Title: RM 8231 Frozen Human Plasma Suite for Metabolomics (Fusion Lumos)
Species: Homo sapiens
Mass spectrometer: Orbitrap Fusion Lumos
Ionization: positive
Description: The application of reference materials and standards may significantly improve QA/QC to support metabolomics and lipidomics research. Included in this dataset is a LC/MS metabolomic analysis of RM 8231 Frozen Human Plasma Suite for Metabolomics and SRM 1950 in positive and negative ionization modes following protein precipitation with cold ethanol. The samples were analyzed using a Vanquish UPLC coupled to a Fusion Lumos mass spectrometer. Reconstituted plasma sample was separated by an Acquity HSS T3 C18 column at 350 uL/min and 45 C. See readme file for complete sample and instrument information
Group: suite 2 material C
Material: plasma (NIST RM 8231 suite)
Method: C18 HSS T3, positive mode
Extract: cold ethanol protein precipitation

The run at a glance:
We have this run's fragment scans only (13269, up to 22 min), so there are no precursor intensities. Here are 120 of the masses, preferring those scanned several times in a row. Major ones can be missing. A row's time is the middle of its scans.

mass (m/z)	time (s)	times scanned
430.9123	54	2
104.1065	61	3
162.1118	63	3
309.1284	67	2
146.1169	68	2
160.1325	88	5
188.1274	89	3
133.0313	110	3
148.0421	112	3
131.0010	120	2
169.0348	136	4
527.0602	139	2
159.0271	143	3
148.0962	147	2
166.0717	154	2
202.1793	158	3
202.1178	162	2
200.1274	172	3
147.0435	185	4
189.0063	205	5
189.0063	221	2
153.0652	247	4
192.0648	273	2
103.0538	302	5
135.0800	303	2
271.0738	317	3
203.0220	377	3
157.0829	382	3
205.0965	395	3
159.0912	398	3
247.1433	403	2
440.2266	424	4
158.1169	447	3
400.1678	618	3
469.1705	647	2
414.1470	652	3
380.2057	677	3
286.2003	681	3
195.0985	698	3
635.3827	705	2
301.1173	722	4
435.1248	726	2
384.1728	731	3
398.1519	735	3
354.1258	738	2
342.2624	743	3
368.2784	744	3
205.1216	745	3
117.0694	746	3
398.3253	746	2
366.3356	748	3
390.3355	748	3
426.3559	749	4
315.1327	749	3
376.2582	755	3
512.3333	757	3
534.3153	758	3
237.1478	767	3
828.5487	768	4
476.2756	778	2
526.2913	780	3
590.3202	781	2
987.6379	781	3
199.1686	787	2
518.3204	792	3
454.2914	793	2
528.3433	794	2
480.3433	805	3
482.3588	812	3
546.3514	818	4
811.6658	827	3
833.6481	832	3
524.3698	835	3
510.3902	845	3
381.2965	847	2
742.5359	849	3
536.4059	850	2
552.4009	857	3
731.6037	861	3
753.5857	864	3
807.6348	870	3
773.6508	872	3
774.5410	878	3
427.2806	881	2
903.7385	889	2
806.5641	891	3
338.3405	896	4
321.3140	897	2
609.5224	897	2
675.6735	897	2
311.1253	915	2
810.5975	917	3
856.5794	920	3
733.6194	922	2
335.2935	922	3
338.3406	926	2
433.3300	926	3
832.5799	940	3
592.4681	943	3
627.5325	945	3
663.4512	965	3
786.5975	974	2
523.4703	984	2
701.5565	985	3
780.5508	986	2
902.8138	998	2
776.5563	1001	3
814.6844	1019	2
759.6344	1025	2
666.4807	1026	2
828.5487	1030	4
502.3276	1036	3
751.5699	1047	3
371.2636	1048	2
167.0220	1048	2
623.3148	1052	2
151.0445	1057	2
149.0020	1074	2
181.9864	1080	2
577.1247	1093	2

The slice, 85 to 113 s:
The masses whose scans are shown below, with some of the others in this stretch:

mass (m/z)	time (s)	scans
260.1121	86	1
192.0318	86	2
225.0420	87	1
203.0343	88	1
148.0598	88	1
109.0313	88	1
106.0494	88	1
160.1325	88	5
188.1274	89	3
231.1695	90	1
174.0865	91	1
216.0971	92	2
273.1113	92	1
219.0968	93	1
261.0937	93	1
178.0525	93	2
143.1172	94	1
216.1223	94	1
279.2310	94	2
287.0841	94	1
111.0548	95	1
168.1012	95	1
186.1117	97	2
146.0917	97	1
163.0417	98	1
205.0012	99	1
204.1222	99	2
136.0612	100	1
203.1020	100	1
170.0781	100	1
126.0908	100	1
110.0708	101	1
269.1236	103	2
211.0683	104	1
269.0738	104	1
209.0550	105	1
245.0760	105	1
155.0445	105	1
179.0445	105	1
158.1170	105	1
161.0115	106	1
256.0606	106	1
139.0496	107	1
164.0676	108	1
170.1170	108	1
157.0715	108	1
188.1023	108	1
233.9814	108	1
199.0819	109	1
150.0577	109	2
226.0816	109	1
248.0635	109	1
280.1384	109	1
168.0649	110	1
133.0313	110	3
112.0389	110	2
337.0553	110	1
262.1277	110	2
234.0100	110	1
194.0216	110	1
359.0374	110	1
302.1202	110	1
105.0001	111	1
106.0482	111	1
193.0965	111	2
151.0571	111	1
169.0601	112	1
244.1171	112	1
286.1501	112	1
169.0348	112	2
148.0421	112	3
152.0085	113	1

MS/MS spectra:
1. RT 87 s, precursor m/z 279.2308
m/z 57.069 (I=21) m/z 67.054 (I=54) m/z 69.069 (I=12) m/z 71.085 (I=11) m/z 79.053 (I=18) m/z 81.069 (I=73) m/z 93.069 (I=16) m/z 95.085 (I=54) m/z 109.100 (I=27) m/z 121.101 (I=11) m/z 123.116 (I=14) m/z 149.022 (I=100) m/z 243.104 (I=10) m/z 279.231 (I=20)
The ion is C18H31O2+. Class: Fatty Acyls.
Peak formulas, by exact mass:
- 279.231: C18H31O2+ (precursor)
- 123.116: C9H15+ (C9H16O2 lost)
- 121.101: C9H13+ (C9H18O2 lost)
- 109.100: C8H13+ (C10H18O2 lost)
- 95.085: C7H11+ (C11H20O2 lost)
- 93.069: C7H9+ (C11H22O2 lost)
- 81.069: C6H9+ (C12H22O2 lost)
- 79.053: C6H7+
- 71.085: C5H11+
- 69.069: C5H9+
- 67.054: C5H7+
- 57.069: C4H9+

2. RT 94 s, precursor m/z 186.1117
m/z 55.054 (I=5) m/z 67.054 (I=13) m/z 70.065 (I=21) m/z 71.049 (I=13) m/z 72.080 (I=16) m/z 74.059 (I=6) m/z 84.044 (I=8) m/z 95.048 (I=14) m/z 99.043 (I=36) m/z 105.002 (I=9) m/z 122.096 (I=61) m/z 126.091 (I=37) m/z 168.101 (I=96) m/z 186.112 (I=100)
C9H16NO3+; most likely C9H15NO3 as [M+H]+. No structure assigned.
Peak formulas, by exact mass:
- 186.112: C9H16NO3+ (precursor)
- 168.101: C9H14NO2+ (H2O lost)
- 126.091: C7H12NO+ (C2H4O2 lost)
- 122.096: C8H12N+ (CH2O2 + H2O lost)
- 99.043: C5H7O2+ (C4H9NO lost)
- 95.048: C6H7O+ (C3H9NO2 lost)
- 84.044: C4H6NO+ (C5H10O2 lost)
- 74.059: C3H8NO+ (C6H8O2 lost)
- 72.080: C4H10N+ (C5H6O3 lost)
- 71.049: C4H7O+ (C5H9NO2 lost)
- 70.065: C4H8N+ (C5H8O3 lost)
- 67.054: C5H7+ (C4H9NO3 lost)
- 55.054: C4H7+ (C5H9NO3 lost)

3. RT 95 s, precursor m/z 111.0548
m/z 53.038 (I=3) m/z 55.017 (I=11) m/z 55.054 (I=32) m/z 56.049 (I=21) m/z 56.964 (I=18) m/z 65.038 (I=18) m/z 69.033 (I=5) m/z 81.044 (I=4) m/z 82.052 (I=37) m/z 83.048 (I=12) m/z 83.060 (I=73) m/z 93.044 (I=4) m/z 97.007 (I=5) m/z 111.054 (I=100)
The ion is C5H7N2O+. Class: Azoles.
Peak formulas, by exact mass:
- 111.054: C5H7N2O+ (precursor)
- 93.044: C5H5N2+ (H2O lost)
- 83.060: C4H7N2+ (CO lost)
- 81.044: C4H5N2+ (CH2O lost)
- 69.033: C4H5O+ (CH2N2 lost)
- 56.049: C3H6N+ (C2HNO lost)
- 55.054: C4H7+ (CN2O lost)
- 55.017: C3H3O+ (C2H4N2 lost)
- 53.038: C4H5+ (CH2N2O lost)

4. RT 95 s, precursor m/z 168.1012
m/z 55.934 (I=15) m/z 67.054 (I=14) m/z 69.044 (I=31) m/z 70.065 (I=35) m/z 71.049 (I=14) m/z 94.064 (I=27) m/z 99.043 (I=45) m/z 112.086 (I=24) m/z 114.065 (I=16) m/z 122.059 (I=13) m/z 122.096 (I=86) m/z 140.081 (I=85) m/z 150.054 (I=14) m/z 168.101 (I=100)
Comes out with scan 2, and the two masses fit one molecule, C9H15NO3, as [M+H]+ there and [M+H-H2O]+ here. So this ion is probably C9H14NO2+.
Peak formulas, by exact mass:
- 168.101: C9H14NO2+ (precursor)
- 122.096: C8H12N+ (CH2O2 lost)
- 122.059: C7H8NO+ (C2H6O lost)
- 99.043: C5H7O2+ (C4H7N lost)
- 94.064: C6H8N+ (C3H6O2 lost)
- 71.049: C4H7O+ (C5H7NO lost)
- 70.065: C4H8N+ (C5H6O2 lost)
- 67.054: C5H7+ (C4H7NO2 lost)

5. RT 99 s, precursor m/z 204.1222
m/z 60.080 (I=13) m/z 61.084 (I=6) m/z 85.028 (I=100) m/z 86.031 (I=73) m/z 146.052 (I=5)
The ion is C9H18NO4+. Class: Fatty Acyls.
Peak formulas, by exact mass:
- 85.028: C4H5O2+ (C5H13NO2 lost)
- 60.080: C3H10N+ (C6H8O4 lost)

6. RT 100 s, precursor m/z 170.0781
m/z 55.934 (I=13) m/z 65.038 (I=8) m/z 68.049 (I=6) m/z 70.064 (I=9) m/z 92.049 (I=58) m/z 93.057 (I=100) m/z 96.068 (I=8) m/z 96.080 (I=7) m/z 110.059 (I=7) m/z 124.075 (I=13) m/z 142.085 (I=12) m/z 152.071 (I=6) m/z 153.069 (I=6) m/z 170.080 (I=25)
C6H13NNaO3+; most likely C6H13NO3 as [M+Na]+. No structure assigned. This ion alone may not settle the call.
Peak formulas, by exact mass:
- 110.059: C6H8NO+
- 96.080: C6H10N+
- 93.057: C6H7N+•
- 92.049: C6H6N+
- 70.064: C4H8N+ (C2H5NaO3 lost)
- 68.049: C4H6N+
- 65.038: C5H5+

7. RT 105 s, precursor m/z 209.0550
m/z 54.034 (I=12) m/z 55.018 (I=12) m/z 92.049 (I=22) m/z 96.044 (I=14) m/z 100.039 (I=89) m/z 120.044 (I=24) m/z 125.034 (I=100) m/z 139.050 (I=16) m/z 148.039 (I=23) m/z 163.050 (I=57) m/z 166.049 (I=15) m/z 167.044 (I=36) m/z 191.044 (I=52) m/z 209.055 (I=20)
The ion is C9H9N2O4+.
Peak formulas, by exact mass:
- 209.055: C9H9N2O4+ (precursor)
- 191.044: C9H7N2O3+ (H2O lost)
- 167.044: C7H7N2O3+ (C2H2O lost)
- 166.049: C8H8NO3+ (HNCO lost)
- 163.050: C8H7N2O2+ (CH2O2 lost)
- 148.039: C8H6NO2+ (CH3NO2 lost)
- 139.050: C6H7N2O2+ (C3H2O2 lost)
- 125.034: C5H5N2O2+ (C4H4O2 lost)
- 120.044: C7H6NO+ (C2H3NO3 lost)
- 100.039: C4H6NO2+ (C5H3NO2 lost)
- 96.044: C5H6NO+ (C4H3NO3 lost)
- 92.049: C6H6N+ (C3H3NO4 lost)
- 55.018: C3H3O+ (C6H6N2O3 lost)
- 54.034: C3H4N+ (C6H5NO4 lost)

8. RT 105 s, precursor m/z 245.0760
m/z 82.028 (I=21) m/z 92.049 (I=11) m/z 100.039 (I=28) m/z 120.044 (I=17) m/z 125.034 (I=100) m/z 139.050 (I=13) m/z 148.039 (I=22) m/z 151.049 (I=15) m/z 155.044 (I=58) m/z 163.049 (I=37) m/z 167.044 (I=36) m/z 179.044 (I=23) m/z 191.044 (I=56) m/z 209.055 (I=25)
Putatively Pseudouridine (C9H12N2O6, [M+H]+): O=c1[nH]cc(C2OC(CO)C(O)C2O)c(=O)[nH]1. Belongs to Nucleosides, nucleotides, and analogues / Nucleoside and nucleotide analogues.
Peak formulas, by exact mass:
- 191.044: C9H7N2O3+ (3 H2O lost)
- 179.044: C8H7N2O3+
- 167.044: C7H7N2O3+ (C2H6O3 lost)
- 163.049: C8H7N2O2+
- 155.044: C6H7N2O3+ (C3H6O3 lost)
- 151.049: C7H7N2O2+ (C2H6O4 lost)
- 148.039: C8H6NO2+
- 139.050: C6H7N2O2+ (C3H6O4 lost)
- 125.034: C5H5N2O2+ (C4H8O4 lost)
- 120.044: C7H6NO+ (C2H7NO5 lost)
- 92.049: C6H6N+ (C3H7NO6 lost)
- 82.028: C4H4NO+ (C5H9NO5 lost)

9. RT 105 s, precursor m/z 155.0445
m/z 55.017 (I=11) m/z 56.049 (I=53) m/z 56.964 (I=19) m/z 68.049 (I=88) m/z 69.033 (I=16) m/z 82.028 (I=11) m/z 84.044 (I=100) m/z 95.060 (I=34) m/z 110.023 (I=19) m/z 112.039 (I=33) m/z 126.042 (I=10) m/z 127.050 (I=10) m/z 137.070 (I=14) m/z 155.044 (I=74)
The ion is C6H7N2O3+.
Peak formulas, by exact mass:
- 155.044: C6H7N2O3+ (precursor)
- 127.050: C5H7N2O2+ (CO lost)
- 112.039: C5H6NO2+ (HNCO lost)
- 110.023: C5H4NO2+ (CH3NO lost)
- 84.044: C4H6NO+ (C2HNO2 lost)
- 82.028: C4H4NO+ (C2H3NO2 lost)
- 69.033: C4H5O+ (C2H2N2O2 lost)
- 68.049: C4H6N+ (C2HNO3 lost)
- 56.049: C3H6N+ (C3HNO3 lost)
- 55.017: C3H3O+ (C3H4N2O2 lost)

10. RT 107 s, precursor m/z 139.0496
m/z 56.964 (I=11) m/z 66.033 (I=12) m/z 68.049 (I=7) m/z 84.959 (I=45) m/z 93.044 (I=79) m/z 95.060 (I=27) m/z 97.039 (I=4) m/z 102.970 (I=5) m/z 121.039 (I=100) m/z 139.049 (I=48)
Putatively Urocanic acid (C6H6N2O2, [M+H]+): O=C(O)C=Cc1cnc[nH]1 Stereochemistry is not determined. (Azoles).
Peak formulas, by exact mass:
- 139.049: C6H7N2O2+ (precursor)
- 121.039: C6H5N2O+ (H2O lost)
- 97.039: C4H5N2O+ (C2H2O lost)
- 95.060: C5H7N2+ (CO2 lost)
- 93.044: C5H5N2+ (CH2O2 lost)
- 68.049: C4H6N+ (C2HNO2 lost)
- 66.033: C4H4N+ (C2H3NO2 lost)

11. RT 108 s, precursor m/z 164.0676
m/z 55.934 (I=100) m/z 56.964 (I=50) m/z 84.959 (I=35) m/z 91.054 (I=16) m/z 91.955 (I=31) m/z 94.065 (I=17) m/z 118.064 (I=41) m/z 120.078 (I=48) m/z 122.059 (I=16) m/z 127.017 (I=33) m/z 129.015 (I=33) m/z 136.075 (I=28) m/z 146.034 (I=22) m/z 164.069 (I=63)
Neutral losses: CO2 to 120.078. Small ions: 122.059 C7H8NO+, 94.065 C6H8N+. Formula: undetermined. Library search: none.

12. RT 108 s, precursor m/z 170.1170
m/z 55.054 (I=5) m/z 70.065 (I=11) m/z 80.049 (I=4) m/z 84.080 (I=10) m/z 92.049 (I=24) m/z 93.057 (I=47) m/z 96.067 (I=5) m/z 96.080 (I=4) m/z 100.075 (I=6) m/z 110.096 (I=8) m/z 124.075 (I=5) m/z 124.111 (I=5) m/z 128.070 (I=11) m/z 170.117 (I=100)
The ion is C9H16NO2+.
Peak formulas, by exact mass:
- 170.117: C9H16NO2+ (precursor)
- 128.070: C6H10NO2+ (C3H6 lost)
- 124.111: C8H14N+ (CH2O2 lost)
- 124.075: C7H10NO+ (C2H6O lost)
- 110.096: C7H12N+ (C2H4O2 lost)
- 100.075: C5H10NO+ (C4H6O lost)
- 96.080: C6H10N+ (C3H6O2 lost)
- 93.057: C6H7N+•
- 92.049: C6H6N+
- 84.080: C5H10N+ (C4H6O2 lost)
- 80.049: C5H6N+ (C4H10O2 lost)
- 70.065: C4H8N+ (C5H8O2 lost)
- 55.054: C4H7+ (C5H9NO2 lost)

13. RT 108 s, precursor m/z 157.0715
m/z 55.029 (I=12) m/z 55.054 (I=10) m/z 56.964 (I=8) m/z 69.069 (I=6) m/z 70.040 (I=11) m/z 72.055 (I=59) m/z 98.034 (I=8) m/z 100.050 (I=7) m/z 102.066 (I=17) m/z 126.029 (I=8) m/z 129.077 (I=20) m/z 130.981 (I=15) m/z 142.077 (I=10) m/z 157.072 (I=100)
The ion is C5H9N4O2+. Possibly formed in the source.
Peak formulas, by exact mass:
- 157.072: C5H9N4O2+ (precursor)
- 129.077: C4H9N4O+ (CO lost)
- 126.029: C4H4N3O2+ (CH5N lost)
- 102.066: C3H8N3O+ (C2HNO lost)
- 100.050: C3H6N3O+ (C2H3NO lost)
- 98.034: C3H4N3O+ (C2H5NO lost)
- 55.029: C2H3N2+ (C3H6N2O2 lost)

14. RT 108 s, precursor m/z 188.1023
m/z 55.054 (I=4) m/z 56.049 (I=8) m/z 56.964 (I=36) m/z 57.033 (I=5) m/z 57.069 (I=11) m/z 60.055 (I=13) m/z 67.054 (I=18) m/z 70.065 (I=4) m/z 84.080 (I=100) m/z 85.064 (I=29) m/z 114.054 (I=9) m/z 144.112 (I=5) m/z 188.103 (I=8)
C7H14N3O3+; most likely C7H13N3O3 as [M+H]+. No structure assigned.
Ranked candidates for C7H13N3O3 [M+H]+:
- 37% 6-(diaminomethylideneamino)-2-oxohexanoic acid, NC(N)=NCCCCC(=O)C(=O)O
- 10% 5-guanidino-3-methyl-2-oxopentanoic acid, CC(CCNC(=N)N)C(=O)C(=O)O
- 53% other
Peak formulas, by exact mass:
- 188.103: C7H14N3O3+ (precursor)
- 144.112: C6H14N3O+ (CO2 lost)
- 114.054: C5H8NO2+ (C2H6N2O lost)
- 85.064: C5H9O+ (C2H5N3O2 lost)
- 84.080: C5H10N+ (C2H4N2O3 lost)
- 70.065: C4H8N+ (C3H6N2O3 lost)
- 67.054: C5H7+ (C2H7N3O3 lost)
- 57.069: C4H9+ (C3H5N3O3 lost)
- 57.033: C3H5O+ (C4H9N3O2 lost)
- 56.049: C3H6N+ (C4H8N2O3 lost)
- 55.054: C4H7+ (C3H7N3O3 lost)

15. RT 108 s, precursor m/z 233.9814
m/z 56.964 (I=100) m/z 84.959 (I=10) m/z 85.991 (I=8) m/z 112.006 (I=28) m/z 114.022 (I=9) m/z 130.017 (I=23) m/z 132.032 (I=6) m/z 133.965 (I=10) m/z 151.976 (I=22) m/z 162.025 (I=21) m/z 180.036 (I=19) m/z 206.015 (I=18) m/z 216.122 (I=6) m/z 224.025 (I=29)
Reads as inorganic or metal-containing ion. A better scan would help confirm this.

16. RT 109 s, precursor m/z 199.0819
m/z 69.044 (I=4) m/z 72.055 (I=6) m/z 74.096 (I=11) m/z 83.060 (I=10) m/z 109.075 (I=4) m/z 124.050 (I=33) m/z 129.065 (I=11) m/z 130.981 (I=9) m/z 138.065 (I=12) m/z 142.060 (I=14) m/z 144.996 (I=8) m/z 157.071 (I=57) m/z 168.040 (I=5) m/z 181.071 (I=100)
C7H11N4O3+; most likely C7H10N4O3 as [M+H]+. No structure assigned. Class: Organonitrogen compounds.
Peak formulas, by exact mass:
- 181.071: C7H9N4O2+ (H2O lost)
- 168.040: C6H6N3O3+ (CH5N lost)
- 157.071: C5H9N4O2+ (C2H2O lost)
- 142.060: C5H8N3O2+ (C2H3NO lost)
- 138.065: C6H8N3O+ (CH3NO2 lost)
- 129.065: C5H9N2O2+ (C2H2N2O lost)
- 124.050: C5H6N3O+ (C2H5NO2 lost)
- 109.075: C6H9N2+ (CH2N2O3 lost)
- 83.060: C4H7N2+ (C3H4N2O3 lost)
- 69.044: C3H5N2+ (C4H6N2O3 lost)

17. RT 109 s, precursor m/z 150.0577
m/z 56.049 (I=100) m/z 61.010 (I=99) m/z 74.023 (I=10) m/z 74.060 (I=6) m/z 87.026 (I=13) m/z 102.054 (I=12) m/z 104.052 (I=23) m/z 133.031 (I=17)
Level 2: Methionine | C5H11NO2S | [M+H]+ | CSCCC(N)C(=O)O. Belongs to Organic acids and derivatives / Carboxylic acids and derivatives.
Peak formulas, by exact mass:
- 133.031: C5H9O2S+ (NH3 lost)
- 104.052: C4H10NS+ (CH2O2 lost)
- 102.054: C4H8NO2+ (CH4S lost)
- 87.026: C4H7S+ (CH5NO2 lost)
- 74.060: C3H8NO+ (C2H4OS lost)
- 74.023: C2H4NO2+ (C3H8S lost)
- 61.010: C2H5S+ (C3H7NO2 lost)
- 56.049: C3H6N+ (C2H6O2S lost)

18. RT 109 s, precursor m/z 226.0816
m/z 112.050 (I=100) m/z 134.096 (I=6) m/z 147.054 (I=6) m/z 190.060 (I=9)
[M+H]+ of C9H11N3O4; best candidate, uncertain: Ancitabine, N=c1ccn2c(n1)OC1C(O)C(CO)OC12.
Ranked candidates for C9H11N3O4 [M+H]+:
- 59% Ancitabine, N=c1ccn2c(n1)OC1C(O)C(CO)OC12
- 8% 3'-deoxy-3',4'-didehydro-cytidine, Nc1ccn(C2OC(CO)=CC2O)c(=O)n1
- 8% N=c1ccn2c(n1)OCC1C(O)C(O)OC12
- 7% N=c1ccn2c(n1)OC1C(CO)C(O)OC12
- 18% other
Peak formulas, by exact mass:
- 190.060: C9H8N3O2+ (2 H2O lost)
- 147.054: C8H7N2O+ (CH5NO3 lost)
- 112.050: C4H6N3O+ (C5H6O3 lost)

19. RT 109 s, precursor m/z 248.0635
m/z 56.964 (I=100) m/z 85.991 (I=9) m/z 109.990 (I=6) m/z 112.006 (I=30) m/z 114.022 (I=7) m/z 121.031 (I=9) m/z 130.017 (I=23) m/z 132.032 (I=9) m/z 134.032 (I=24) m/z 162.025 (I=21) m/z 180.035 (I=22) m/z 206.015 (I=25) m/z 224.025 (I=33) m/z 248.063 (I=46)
Elutes with scan 18, and the two masses fit one molecule, C9H11N3O4, as [M+H]+ there and [M+Na]+ here. The ion is then C9H11N3NaO4+.

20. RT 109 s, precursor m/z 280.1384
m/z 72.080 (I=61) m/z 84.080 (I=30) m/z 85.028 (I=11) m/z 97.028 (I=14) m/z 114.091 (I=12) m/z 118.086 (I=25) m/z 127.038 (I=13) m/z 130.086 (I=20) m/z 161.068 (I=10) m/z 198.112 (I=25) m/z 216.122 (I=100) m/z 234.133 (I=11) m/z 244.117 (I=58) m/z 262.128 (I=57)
C11H22NO7+; most likely C11H21NO7 as [M+H]+. No structure assigned. Class: Carboxylic acids and derivatives.
Ranked candidates for C11H21NO7 [M+H]+:
- 15% CC(C)C(NC(C=O)C(O)C(O)C(O)CO)C(=O)O
- 10% N-(1-deoxy-fructopyranos-1-yl)-valine betaine, CC(C)C(NCC1(O)OCC(O)C(O)C1O)C(=O)O
- 7% CC(C)C(NCC(=O)C(O)C(O)C(O)CO)C(=O)O
- 5% N-(1-Deoxy-1-fructosyl)valine, CC(C)C(NCC1(O)OC(CO)C(O)C1O)C(=O)O
- 4% CC(C)C(NC1OC(CO)C(O)C(O)C1O)C(=O)O
- 59% other
Peak formulas, by exact mass:
- 234.133: C10H20NO5+ (CH2O2 lost)
- 216.122: C10H18NO4+ (CH2O2 + H2O lost)
- 198.112: C10H16NO3+
- 130.086: C6H12NO2+ (C5H10O5 lost)
- 127.038: C6H7O3+
- 118.086: C5H12NO2+ (C6H10O5 lost)
- 114.091: C6H12NO+ (C5H10O6 lost)
- 97.028: C5H5O2+
- 85.028: C4H5O2+ (C7H17NO5 lost)
- 84.080: C5H10N+ (C6H12O7 lost)
- 72.080: C4H10N+

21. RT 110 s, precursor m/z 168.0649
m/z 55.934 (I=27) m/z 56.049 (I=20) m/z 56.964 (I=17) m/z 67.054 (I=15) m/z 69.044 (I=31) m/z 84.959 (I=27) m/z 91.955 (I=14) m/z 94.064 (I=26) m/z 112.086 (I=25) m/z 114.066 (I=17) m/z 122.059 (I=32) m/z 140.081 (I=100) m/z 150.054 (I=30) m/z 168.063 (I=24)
Tentative composition C8H10NO3+. Much of the strong signal is not assigned to this ion.

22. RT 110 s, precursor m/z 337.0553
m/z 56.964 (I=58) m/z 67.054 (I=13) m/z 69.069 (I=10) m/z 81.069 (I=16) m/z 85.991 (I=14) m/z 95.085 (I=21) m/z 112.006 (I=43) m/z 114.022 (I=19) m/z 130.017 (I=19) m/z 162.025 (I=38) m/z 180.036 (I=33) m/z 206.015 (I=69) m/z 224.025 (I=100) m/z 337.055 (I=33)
Small ions: 95.085 C7H11+, 81.069 C6H9+, 69.069 C5H9+, 67.054 C5H7+. Formula: undetermined. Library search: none.

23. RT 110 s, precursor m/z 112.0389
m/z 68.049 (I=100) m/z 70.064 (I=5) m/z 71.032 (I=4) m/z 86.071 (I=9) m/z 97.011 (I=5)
C5H6NO2+; most likely C5H5NO2 as [M+H]+. No structure assigned.
Ranked candidates for C5H5NO2 [M+H]+:
- 7% OC(O)=C1C=CN=C1 (in silico)
- 5% Pyrrole-2-carboxylic acid, O=C(O)c1ccc[nH]1
- 3% 6-methylidene-3H-1,3-oxazin-2-one, C=C1C=CNC(=O)O1
- 3% 2H-oxazepin-7-one, O=C1C=CC=CNO1
- 82% other
Peak formulas, by exact mass:
- 68.049: C4H6N+ (CO2 lost)

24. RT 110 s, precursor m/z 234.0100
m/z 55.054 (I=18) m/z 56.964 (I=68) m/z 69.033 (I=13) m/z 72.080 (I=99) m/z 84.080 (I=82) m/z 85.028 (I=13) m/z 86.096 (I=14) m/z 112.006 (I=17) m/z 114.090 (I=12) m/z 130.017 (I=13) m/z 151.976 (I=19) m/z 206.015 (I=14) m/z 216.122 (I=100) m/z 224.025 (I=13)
Probably not a sample metabolite as such: calcium adduct ion, CaC6H12NO4S+. A better scan would help confirm this.

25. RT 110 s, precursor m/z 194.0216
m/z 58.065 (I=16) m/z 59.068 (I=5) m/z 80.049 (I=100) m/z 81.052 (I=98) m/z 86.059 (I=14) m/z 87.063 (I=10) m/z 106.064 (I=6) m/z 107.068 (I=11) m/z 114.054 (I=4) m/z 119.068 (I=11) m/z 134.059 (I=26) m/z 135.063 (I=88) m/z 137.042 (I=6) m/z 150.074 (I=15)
Appears at about the same time as scan 17, and together they fit one molecule, C5H11NO2S, as [M+H]+ there and [M+2Na-H]+ here. Without that clue: Small ions: 86.059 C4H8NO+, 80.049 C5H6N+, 58.065 C3H8N+. Formula: undetermined. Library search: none.

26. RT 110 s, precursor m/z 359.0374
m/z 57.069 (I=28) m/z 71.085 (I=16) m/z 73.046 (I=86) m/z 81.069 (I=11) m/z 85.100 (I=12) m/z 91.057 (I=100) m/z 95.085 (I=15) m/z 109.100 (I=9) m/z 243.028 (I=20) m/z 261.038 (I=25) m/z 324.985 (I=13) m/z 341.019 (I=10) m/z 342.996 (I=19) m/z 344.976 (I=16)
Small ions: 109.100 C8H13+, 95.085 C7H11+, 85.100 C6H13+, 81.069 C6H9+, 71.085 C5H11+, 57.069 C4H9+. Formula: undetermined. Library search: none.

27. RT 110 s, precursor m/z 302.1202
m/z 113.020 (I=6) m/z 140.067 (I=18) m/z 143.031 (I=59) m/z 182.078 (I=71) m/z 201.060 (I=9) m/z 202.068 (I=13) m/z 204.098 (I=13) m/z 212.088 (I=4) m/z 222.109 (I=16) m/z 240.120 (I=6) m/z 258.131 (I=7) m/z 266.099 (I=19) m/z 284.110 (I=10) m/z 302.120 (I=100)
Elutes with scan 20, and together they fit one molecule, C11H21NO7, as [M+H]+ there and [M+Na]+ here. The ion is then C11H21NNaO7+.
Ranked candidates for C11H21NO7 [M+Na]+:
- 13% CC(C)C(NC(C=O)C(O)C(O)C(O)CO)C(=O)O
- 5% N-(1-deoxy-fructopyranos-1-yl)-valine betaine, CC(C)C(NCC1(O)OCC(O)C(O)C1O)C(=O)O
- 82% other
Peak formulas, by exact mass:
- 302.120: C11H21NNaO7+ (precursor)
- 222.109: C10H17NNaO3+ (CH4O4 lost)
- 212.088: C8H15NNaO4+ (C3H6O3 lost)
- 202.068: C6H13NNaO5+ (C5H8O2 lost)
- 182.078: C7H13NNaO3+ (C4H8O4 lost)
- 143.031: C4H8NaO4+ (C7H13NO3 lost)
- 140.067: C5H11NNaO2+ (C6H10O5 lost)
- 113.020: C3H6NaO3+ (C8H15NO4 lost)

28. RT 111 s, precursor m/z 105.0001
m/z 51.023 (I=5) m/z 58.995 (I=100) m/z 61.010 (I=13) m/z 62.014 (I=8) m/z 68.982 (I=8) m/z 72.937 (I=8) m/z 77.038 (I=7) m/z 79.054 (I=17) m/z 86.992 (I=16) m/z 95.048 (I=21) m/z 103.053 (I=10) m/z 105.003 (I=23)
C3H5O2S+; most likely C3H4O2S as [M+H]+. No structure assigned.
Peak formulas, by exact mass:
- 61.010: C2H5S+ (CO2 lost)
- 58.995: C2H3S+ (CH2O2 lost)

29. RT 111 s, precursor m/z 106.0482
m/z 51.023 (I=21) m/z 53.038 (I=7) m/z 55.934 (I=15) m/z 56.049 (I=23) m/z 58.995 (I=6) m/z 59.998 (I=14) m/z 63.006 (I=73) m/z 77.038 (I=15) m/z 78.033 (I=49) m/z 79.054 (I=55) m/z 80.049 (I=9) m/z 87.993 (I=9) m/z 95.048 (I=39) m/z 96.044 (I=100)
Small ions: 56.049 C3H6N+, 53.038 C4H5+. Formula: undetermined. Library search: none.

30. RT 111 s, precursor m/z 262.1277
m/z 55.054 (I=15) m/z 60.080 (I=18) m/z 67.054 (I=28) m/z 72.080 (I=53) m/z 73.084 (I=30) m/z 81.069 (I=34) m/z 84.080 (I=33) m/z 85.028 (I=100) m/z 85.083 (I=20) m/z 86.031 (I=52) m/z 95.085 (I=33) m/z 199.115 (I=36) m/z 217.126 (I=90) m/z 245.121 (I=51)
acylcarnitine; CAR 4:1;O2; C11H19NO6; [M+H]+. Only the carbons, unsaturation and extra oxygens of the chain are known.
Peak formulas, by exact mass:
- 95.085: C7H11+ (C4H9NO6 lost)
- 85.028: C4H5O2+ (C7H15NO4 lost)
- 84.080: C5H10N+ (C6H10O6 lost)
- 81.069: C6H9+ (C5H11NO6 lost)
- 72.080: C4H10N+ (C7H10O6 lost)
- 67.054: C5H7+ (C6H13NO6 lost)
- 60.080: C3H10N+
- 55.054: C4H7+

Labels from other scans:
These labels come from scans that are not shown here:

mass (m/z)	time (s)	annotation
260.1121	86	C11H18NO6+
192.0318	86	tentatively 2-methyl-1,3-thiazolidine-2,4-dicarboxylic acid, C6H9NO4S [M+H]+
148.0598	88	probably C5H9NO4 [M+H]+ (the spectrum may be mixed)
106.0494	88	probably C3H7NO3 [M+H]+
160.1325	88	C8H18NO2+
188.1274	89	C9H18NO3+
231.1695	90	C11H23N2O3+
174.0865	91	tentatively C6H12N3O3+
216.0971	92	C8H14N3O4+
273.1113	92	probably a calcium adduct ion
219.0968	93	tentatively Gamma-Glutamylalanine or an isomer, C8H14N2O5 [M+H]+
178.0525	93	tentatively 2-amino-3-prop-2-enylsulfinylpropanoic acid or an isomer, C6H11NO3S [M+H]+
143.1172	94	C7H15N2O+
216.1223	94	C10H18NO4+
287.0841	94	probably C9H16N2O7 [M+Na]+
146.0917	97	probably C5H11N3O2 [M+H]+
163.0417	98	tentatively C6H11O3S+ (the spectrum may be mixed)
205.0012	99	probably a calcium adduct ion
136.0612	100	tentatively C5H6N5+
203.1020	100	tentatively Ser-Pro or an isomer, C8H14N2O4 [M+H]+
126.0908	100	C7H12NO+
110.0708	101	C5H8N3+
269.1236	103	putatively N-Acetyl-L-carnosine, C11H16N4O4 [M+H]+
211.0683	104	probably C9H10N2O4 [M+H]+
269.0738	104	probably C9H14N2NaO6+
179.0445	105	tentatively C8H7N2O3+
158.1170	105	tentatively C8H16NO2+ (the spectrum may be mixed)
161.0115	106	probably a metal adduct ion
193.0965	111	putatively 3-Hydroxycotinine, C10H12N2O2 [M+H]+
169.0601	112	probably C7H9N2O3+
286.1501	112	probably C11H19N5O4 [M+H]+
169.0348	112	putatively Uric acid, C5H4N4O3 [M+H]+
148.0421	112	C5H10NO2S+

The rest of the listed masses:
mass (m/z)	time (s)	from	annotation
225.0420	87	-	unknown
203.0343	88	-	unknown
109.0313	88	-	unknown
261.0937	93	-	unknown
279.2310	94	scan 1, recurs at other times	C18H31O2+ (perhaps background, or a peak's tail)
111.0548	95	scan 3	C5H7N2O+
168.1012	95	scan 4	C9H14NO2+
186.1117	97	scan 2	probably C9H15NO3 [M+H]+
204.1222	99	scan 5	C9H18NO4+
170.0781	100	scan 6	probably C6H13NO3 [M+Na]+
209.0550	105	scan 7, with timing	probably [M+H-2H2O]+ of the molecule that gives 245.0760 (putatively Pseudouridine)
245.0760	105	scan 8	putatively Pseudouridine, C9H12N2O6 [M+H]+
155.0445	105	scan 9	C6H7N2O3+
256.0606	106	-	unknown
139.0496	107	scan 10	putatively Urocanic acid, C6H6N2O2 [M+H]+
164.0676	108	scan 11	unknown
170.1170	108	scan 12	C9H16NO2+
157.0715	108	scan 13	C5H9N4O2+
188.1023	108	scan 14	probably C7H13N3O3 [M+H]+
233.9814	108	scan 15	probably an inorganic or metal-containing ion
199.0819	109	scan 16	probably C7H10N4O3 [M+H]+
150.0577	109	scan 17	putatively Methionine, C5H11NO2S [M+H]+
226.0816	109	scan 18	tentatively Ancitabine, C9H11N3O4 [M+H]+
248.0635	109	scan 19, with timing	probably [M+Na]+ of the molecule that gives 226.0816 (tentatively Ancitabine)
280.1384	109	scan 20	probably C11H21NO7 [M+H]+
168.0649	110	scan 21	tentatively C8H10NO3+ (the spectrum may be mixed)
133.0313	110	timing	probably [M+H-NH3]+ of the molecule that gives 150.0577 (putatively Methionine)
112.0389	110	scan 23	probably C5H5NO2 [M+H]+
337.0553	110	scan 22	unknown
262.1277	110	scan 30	CAR 4:1;O2, C11H19NO6 [M+H]+
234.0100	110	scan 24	probably a calcium adduct ion
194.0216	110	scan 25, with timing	probably [M+2Na-H]+ of the molecule that gives 150.0577 (putatively Methionine)
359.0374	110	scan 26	unknown
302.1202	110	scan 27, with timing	probably [M+Na]+ of the molecule that gives 280.1384 (C11H21NO7)
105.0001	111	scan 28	probably C3H4O2S [M+H]+
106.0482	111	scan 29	unknown
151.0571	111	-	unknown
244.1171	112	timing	probably [M+H-2H2O]+ of the molecule that gives 280.1384 (C11H21NO7)
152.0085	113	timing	probably [M+H-NH3]+ of the molecule that gives 169.0348 (putatively Uric acid)

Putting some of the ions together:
- At 105 s, 2 masses probably come from one molecule, putatively Pseudouridine (C9H12N2O6): 245.0760 [M+H]+ and 209.0550 [M+H-2H2O]+.
- At 109 s, 3 masses probably come from one molecule, putatively Methionine (C5H11NO2S): 150.0577 [M+H]+, 194.0216 [M+2Na-H]+ and 133.0313 [M+H-NH3]+.
- At 109 s, 2 masses probably come from one molecule, tentatively Ancitabine (C9H11N3O4): 226.0816 [M+H]+ and 248.0635 [M+Na]+.
- At 109 s, 3 masses probably come from one molecule, C11H21NO7: 280.1384 [M+H]+, 302.1202 [M+Na]+ and 244.1171 [M+H-2H2O]+.
- At 112 s, 2 masses probably come from one molecule, putatively Uric acid (C5H4N4O3): 169.0348 [M+H]+ and 152.0085 [M+H-NH3]+.